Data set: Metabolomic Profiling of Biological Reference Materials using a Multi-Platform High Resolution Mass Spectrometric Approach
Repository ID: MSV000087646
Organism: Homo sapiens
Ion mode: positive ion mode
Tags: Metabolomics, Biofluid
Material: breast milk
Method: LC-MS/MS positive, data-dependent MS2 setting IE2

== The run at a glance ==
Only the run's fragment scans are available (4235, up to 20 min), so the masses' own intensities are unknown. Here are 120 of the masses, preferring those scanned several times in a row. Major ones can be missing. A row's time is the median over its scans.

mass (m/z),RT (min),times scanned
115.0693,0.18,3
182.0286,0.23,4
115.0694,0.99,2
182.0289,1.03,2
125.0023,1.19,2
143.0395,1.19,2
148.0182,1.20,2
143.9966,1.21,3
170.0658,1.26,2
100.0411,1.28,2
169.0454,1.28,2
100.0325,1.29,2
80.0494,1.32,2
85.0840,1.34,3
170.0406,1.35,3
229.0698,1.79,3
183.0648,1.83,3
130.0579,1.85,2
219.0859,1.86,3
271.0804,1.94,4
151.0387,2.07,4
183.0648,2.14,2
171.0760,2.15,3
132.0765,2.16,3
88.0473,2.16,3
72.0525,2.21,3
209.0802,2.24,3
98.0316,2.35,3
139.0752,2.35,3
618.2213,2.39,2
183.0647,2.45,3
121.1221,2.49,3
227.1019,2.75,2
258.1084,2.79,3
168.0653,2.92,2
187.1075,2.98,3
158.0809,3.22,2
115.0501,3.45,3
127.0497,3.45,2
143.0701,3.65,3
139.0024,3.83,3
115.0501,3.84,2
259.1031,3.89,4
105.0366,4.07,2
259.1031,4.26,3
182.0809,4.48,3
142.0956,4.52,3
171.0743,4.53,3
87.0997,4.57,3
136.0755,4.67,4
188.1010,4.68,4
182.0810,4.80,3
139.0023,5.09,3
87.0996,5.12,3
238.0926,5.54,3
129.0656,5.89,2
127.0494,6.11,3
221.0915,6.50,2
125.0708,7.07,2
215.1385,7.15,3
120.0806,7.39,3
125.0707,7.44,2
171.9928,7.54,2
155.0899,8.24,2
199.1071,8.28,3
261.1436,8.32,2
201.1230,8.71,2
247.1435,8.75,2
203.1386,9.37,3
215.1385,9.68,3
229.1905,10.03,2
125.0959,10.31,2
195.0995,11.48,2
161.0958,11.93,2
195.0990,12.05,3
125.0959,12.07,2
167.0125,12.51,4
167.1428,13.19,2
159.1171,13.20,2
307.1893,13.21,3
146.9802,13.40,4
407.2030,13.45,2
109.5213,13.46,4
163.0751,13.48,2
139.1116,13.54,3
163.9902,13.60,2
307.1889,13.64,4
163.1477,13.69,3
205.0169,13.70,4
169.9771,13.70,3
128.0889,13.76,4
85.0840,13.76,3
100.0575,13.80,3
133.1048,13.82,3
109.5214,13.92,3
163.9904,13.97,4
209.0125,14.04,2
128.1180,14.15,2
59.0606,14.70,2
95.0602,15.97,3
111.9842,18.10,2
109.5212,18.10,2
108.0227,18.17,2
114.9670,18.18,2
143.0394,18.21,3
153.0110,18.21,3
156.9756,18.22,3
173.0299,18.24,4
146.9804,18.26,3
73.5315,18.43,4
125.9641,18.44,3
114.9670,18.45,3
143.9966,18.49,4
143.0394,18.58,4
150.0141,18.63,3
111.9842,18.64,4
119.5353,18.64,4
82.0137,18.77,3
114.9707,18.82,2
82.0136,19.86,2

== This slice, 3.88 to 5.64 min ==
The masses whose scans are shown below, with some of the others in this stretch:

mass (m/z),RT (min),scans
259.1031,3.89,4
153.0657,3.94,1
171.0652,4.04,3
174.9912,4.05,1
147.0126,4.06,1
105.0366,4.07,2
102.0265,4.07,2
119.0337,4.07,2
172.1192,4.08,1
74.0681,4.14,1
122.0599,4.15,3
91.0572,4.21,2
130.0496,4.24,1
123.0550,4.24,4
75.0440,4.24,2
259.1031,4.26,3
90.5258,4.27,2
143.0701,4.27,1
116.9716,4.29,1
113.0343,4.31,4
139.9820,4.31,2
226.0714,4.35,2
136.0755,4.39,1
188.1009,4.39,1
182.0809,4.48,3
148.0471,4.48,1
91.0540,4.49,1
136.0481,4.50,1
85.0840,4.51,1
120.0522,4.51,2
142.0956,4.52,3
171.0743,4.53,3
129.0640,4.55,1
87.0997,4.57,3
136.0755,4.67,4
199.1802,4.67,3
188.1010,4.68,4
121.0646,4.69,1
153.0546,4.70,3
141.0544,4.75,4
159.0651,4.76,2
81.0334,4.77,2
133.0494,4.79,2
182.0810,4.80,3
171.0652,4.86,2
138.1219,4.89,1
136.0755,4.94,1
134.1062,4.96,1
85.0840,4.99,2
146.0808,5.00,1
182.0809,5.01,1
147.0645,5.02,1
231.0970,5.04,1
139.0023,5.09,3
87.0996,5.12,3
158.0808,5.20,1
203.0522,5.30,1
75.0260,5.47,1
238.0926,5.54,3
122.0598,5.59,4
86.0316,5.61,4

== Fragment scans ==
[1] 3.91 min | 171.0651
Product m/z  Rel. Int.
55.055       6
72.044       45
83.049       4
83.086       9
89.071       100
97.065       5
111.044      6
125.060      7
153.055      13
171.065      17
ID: Ion C8H11O4+, likely [M+H]+ of C8H10O4; structure open.

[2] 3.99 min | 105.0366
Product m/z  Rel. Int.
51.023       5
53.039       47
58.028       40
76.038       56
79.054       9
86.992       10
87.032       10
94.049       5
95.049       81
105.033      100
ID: Unknown.

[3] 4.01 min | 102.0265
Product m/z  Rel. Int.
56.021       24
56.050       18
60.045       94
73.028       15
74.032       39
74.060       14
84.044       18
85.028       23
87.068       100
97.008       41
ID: Ion formula C4H5O3+; adduct and structure open. The selected precursor is its M+1 isotope peak.

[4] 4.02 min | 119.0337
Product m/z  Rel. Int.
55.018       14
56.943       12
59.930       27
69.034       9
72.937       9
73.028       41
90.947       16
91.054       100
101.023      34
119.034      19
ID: Ion C4H7O4+, likely [M+H]+ of C4H6O4; structure open.

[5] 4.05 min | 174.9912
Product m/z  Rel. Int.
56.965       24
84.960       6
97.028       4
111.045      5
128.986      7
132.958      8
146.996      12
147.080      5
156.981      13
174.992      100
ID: Likely inorganic or metal-containing ion.

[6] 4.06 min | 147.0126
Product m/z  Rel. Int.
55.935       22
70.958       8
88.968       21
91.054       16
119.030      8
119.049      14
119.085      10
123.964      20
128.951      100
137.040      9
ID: Likely inorganic or metal-containing ion.

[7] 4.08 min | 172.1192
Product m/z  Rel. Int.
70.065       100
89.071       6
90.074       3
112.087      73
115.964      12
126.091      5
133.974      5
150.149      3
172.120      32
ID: Ion C6H14N5O+, likely [M+H]+ of C6H13N5O; structure open.
Assigned peaks:
  172.120 precursor
  112.087 C5H10N3+
  89.071 C3H9N2O+
  70.065 C4H8N+

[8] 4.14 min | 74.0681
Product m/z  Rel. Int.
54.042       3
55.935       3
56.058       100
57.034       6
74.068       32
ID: Ion formula C4H9O+; adduct and structure open. The selected precursor is its M+1 isotope peak.

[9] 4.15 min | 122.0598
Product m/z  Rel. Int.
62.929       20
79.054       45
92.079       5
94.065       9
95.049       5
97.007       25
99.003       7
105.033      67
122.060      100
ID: [M+H]+ of C7H7NO; a weak lead is Benzamide, NC(=O)c1ccccc1 or something close to it. Class: Benzene and substituted derivatives.
Chance of each structure for C7H7NO [M+H]+:
  Benzamide, NC(=O)c1ccccc1: 0.34
  4-azatricyclo[3.3.0.02,8]oct-6-en-3-one, O=C1NC2C=CC3C1C23: 0.17
  2-azabicyclo[2.2.2]octa-5,7-dien-3-one, O=C1NC2C=CC1C=C2: 0.07
  5-isocyanatocyclohexa-1,3-diene, O=C=NC1C=CC=CC1: 0.03
  other: 0.39
Assigned peaks:
  122.060 precursor
  105.033 C7H5O+
  95.049 C6H7O+
  94.065 C6H8N+
  79.054 C6H7+

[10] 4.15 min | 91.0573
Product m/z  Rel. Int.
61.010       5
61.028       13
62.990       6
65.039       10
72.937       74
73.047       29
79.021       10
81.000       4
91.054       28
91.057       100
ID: Neutral losses: H2O to 73.047.

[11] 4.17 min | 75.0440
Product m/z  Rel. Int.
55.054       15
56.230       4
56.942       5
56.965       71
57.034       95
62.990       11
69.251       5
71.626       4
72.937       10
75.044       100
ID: Ion C3H7O2+, likely [M+H]+ of C3H6O2; structure open.

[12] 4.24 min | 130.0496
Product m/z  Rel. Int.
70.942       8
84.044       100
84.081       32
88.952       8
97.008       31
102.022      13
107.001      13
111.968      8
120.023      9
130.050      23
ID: Ion formula C5H8NO3+; adduct and structure open. Class: Carboxylic acids and derivatives. Possibly formed in the source.
Assigned peaks:
  130.050 precursor
  84.044 C4H6NO+

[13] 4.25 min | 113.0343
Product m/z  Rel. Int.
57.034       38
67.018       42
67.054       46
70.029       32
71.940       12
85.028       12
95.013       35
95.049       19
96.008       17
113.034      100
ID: Likely Uracil, O=c1cc[nH]c(=O)[nH]1 (C4H4N2O2, [M+H]+).

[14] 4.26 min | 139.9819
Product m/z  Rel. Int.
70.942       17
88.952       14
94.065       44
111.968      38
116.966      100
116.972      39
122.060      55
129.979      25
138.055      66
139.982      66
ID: Likely inorganic or metal-containing ion. A better scan would help confirm this.

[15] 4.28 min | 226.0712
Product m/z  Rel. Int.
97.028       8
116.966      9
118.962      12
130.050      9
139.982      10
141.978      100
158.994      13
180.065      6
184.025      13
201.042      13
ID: Ion formula C10H12NO5+; adduct and structure open. Class: Carboxylic acids and derivatives. A better scan would help confirm this.
Assigned peaks:
  180.065 C9H10NO3+
  141.978 C4NO5+
  130.050 C5H8NO3+
  97.028 C5H5O2+

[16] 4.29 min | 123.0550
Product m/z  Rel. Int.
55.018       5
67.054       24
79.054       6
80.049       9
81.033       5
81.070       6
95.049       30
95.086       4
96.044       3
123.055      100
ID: Ion formula C6H7N2O+; adduct and structure open.

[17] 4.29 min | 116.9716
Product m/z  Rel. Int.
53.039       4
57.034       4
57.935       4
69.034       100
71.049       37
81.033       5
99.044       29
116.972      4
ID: Unassigned.

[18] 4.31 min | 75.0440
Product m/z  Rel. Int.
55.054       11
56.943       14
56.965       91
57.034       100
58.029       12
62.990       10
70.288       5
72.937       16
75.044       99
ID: Ion C3H7O2+, likely [M+H]+ of C3H6O2; structure open.

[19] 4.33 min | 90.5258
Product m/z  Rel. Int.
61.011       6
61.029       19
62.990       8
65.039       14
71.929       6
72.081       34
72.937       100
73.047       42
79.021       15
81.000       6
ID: Not annotated.

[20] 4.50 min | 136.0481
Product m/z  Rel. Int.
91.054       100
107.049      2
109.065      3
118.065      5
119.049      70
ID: Ion formula C4H7N3NaO+; adduct and structure open. This ion alone may not settle the call. Much of the strong signal is not assigned to this ion.

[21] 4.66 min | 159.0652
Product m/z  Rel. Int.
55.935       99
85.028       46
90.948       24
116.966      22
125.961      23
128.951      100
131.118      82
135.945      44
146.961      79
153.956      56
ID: Ion formula probably C7H11O4+. This ion alone may not settle the call. Much of the strong signal is not assigned to this ion.

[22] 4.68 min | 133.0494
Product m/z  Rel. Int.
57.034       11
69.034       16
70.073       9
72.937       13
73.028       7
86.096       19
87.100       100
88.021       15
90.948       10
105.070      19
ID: Neutral losses: CH2O2 + H2O to 69.034. Small ions: 73.028 C3H5O2+, 69.034 C4H5O+, 57.034 C3H5O+.

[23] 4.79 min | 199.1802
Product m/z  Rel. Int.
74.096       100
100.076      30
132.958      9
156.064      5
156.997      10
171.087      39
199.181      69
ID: Ion C11H23N2O+, likely [M+H]+ of C11H22N2O; structure open. Class: Organic carbonic acids and derivatives.
Chance of each structure for C11H22N2O [M+H]+:
  3-cyclohexyl-1,1-diethylurea, CCN(CC)C(=O)NC1CCCCC1: 0.20
  3-(cyclopentylmethyl)-1,1-diethylurea, CCN(CC)C(=O)NCC1CCCC1: 0.04
  other: 0.76
Assigned peaks:
  199.181 precursor
  100.076 C5H10NO+
  74.096 C4H12N+

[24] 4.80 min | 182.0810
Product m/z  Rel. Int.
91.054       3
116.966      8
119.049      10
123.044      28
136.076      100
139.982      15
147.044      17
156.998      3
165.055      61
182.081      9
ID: Level 2: Tyrosine | C9H11NO3 | [M+H]+ | NC(Cc1ccc(O)cc1)C(=O)O. Class: Carboxylic acids and derivatives.
Assigned peaks:
  182.081 precursor
  165.055 C9H9O3+
  147.044 C9H7O2+
  136.076 C8H10NO+
  123.044 C7H7O2+
  119.049 C8H7O+
  91.054 C7H7+

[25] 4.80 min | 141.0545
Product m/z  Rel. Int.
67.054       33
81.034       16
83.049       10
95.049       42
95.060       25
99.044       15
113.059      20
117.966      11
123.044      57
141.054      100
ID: Ion formula C7H9O3+; adduct and structure open.
Assigned peaks:
  141.054 precursor
  123.044 C7H7O2+
  113.059 C6H9O2+
  99.044 C5H7O2+
  95.049 C6H7O+
  83.049 C5H7O+
  81.034 C5H5O+
  67.054 C5H7+

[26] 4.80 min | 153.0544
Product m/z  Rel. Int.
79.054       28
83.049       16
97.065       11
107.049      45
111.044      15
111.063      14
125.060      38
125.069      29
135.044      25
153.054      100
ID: Ion formula C8H9O3+; adduct and structure open.
Assigned peaks:
  153.054 precursor
  135.044 C8H7O2+
  125.060 C7H9O2+
  111.044 C6H7O2+
  107.049 C7H7O+
  97.065 C6H9O+
  83.049 C5H7O+
  79.054 C6H7+

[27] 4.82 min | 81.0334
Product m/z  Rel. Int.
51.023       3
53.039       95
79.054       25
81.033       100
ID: Ion formula C5H5O+; adduct and structure open.
Assigned peaks:
  81.033 precursor
  53.039 C4H5+

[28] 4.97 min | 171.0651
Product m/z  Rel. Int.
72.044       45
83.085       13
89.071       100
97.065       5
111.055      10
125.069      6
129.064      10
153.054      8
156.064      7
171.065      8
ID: Ion C8H11O4+, likely [M+H]+ of C8H10O4; structure open.

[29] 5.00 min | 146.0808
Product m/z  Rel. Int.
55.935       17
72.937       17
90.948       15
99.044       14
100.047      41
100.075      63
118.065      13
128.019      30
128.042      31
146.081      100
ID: Ion C6H12NO3+, likely [M+H]+ of C6H11NO3; structure open.

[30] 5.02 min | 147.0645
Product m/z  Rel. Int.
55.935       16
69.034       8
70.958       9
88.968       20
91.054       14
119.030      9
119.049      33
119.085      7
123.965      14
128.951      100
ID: Ion C6H11O4+, likely [M+H]+ of C6H10O4; structure open. Much of the strong signal is not assigned to this ion.

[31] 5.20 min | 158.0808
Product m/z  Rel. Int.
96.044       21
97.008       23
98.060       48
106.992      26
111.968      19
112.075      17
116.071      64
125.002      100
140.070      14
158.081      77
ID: Ion formula C7H12NO3+; adduct and structure open.

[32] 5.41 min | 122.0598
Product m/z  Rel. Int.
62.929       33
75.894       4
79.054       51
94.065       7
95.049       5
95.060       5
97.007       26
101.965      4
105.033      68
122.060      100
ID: [M+H]+ of C7H7NO; a weak lead is Benzamide, NC(=O)c1ccccc1 or something close to it. Class: Benzene and substituted derivatives.
Chance of each structure for C7H7NO [M+H]+:
  Benzamide, NC(=O)c1ccccc1: 0.34
  4-azatricyclo[3.3.0.02,8]oct-6-en-3-one, O=C1NC2C=CC3C1C23: 0.17
  2-azabicyclo[2.2.2]octa-5,7-dien-3-one, O=C1NC2C=CC1C=C2: 0.07
  5-isocyanatocyclohexa-1,3-diene, O=C=NC1C=CC=CC1: 0.03
  other: 0.39
Assigned peaks:
  122.060 precursor
  105.033 C7H5O+
  95.049 C6H7O+
  94.065 C6H8N+
  79.054 C6H7+

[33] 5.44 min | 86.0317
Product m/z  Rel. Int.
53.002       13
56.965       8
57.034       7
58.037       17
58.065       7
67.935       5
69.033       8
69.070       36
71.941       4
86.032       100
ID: Ion formula C4H5O2+; adduct and structure open. The selected precursor is its M+1 isotope peak.

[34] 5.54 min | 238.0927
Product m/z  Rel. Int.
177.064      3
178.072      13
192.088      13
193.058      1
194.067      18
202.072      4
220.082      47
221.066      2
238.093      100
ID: Neutral formula C9H11N5O3 ([M+H]+); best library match Biopterin, SMILES CC(O)C(O)c1cnc2[nH]c(N)nc(=O)c2n1. (Organoheterocyclic compounds > Pteridines and derivatives).
Assigned peaks:
  238.093 precursor
  221.066 C9H9N4O3+
  220.082 C9H10N5O2+
  202.072 C9H8N5O+
  194.067 C7H8N5O2+
  192.088 C8H10N5O+
  178.072 C7H8N5O+

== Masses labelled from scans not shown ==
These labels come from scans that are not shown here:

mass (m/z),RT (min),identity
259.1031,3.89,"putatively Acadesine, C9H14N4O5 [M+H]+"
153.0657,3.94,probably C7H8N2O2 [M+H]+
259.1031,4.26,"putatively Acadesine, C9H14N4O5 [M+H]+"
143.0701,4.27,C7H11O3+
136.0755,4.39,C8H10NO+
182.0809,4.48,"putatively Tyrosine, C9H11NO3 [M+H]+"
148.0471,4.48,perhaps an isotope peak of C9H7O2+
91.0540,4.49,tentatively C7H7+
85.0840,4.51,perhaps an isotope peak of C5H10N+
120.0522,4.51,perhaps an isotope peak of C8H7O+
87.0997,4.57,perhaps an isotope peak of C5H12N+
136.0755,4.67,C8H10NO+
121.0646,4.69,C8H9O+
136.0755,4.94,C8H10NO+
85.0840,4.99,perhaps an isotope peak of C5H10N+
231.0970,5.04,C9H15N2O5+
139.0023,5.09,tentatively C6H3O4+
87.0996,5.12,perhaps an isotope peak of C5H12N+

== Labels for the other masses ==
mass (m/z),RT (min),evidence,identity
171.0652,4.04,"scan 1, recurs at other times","probably C8H10O4 [M+H]+ (perhaps background, or a peak's tail)"
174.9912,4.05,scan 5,probably an inorganic or metal-containing ion
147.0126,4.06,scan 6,probably an inorganic or metal-containing ion
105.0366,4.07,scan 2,unlabelled
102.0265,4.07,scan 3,perhaps an isotope peak of C4H5O3+
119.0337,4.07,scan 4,probably C4H6O4 [M+H]+
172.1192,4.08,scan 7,probably C6H13N5O [M+H]+
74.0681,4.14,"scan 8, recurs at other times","perhaps an isotope peak of C4H9O+ (perhaps background, or a peak's tail)"
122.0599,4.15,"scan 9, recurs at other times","tentatively Benzamide or an isomer, C7H7NO [M+H]+ (perhaps background, or a peak's tail)"
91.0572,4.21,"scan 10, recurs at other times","unlabelled (perhaps background, or a peak's tail)"
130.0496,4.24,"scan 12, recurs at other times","C5H8NO3+ (perhaps background, or a peak's tail)"
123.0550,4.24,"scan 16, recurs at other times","probably C6H7N2O+ (perhaps background, or a peak's tail)"
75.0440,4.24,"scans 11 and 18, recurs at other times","probably C3H6O2 [M+H]+ (perhaps background, or a peak's tail)"
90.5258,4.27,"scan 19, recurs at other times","unlabelled (perhaps background, or a peak's tail)"
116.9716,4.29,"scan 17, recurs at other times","unlabelled (perhaps background, or a peak's tail)"
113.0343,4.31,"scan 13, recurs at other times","likely Uracil, C4H4N2O2 [M+H]+ (perhaps background, or a peak's tail)"
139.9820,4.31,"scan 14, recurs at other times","probably an inorganic or metal-containing ion (perhaps background, or a peak's tail)"
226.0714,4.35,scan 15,probably C10H12NO5+
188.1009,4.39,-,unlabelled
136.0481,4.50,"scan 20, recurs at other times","probably C4H7N3NaO+ (the spectrum may be mixed) (perhaps background, or a peak's tail)"
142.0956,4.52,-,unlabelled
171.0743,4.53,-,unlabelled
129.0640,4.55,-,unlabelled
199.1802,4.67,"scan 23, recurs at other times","probably C11H22N2O [M+H]+ (perhaps background, or a peak's tail)"
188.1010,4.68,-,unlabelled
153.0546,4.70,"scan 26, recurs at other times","C8H9O3+ (perhaps background, or a peak's tail)"
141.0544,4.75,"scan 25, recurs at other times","C7H9O3+ (perhaps background, or a peak's tail)"
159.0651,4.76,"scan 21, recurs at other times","tentatively C7H11O4+ (the spectrum may be mixed) (perhaps background, or a peak's tail)"
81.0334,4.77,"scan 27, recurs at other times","C5H5O+ (perhaps background, or a peak's tail)"
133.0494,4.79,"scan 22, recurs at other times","unlabelled (perhaps background, or a peak's tail)"
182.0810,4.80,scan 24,"putatively Tyrosine, C9H11NO3 [M+H]+"
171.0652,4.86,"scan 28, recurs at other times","probably C8H10O4 [M+H]+ (perhaps background, or a peak's tail)"
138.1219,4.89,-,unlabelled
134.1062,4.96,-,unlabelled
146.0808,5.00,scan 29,probably C6H11NO3 [M+H]+
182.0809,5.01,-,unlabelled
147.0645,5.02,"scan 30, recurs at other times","probably C6H10O4 [M+H]+ (the spectrum may be mixed) (perhaps background, or a peak's tail)"
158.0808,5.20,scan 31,probably C7H12NO3+
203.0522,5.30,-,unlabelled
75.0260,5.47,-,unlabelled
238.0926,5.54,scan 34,"putatively Biopterin, C9H11N5O3 [M+H]+"
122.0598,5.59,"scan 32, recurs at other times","tentatively Benzamide or an isomer, C7H7NO [M+H]+ (perhaps background, or a peak's tail)"
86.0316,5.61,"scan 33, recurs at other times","perhaps an isotope peak of C4H5O2+ (perhaps background, or a peak's tail)"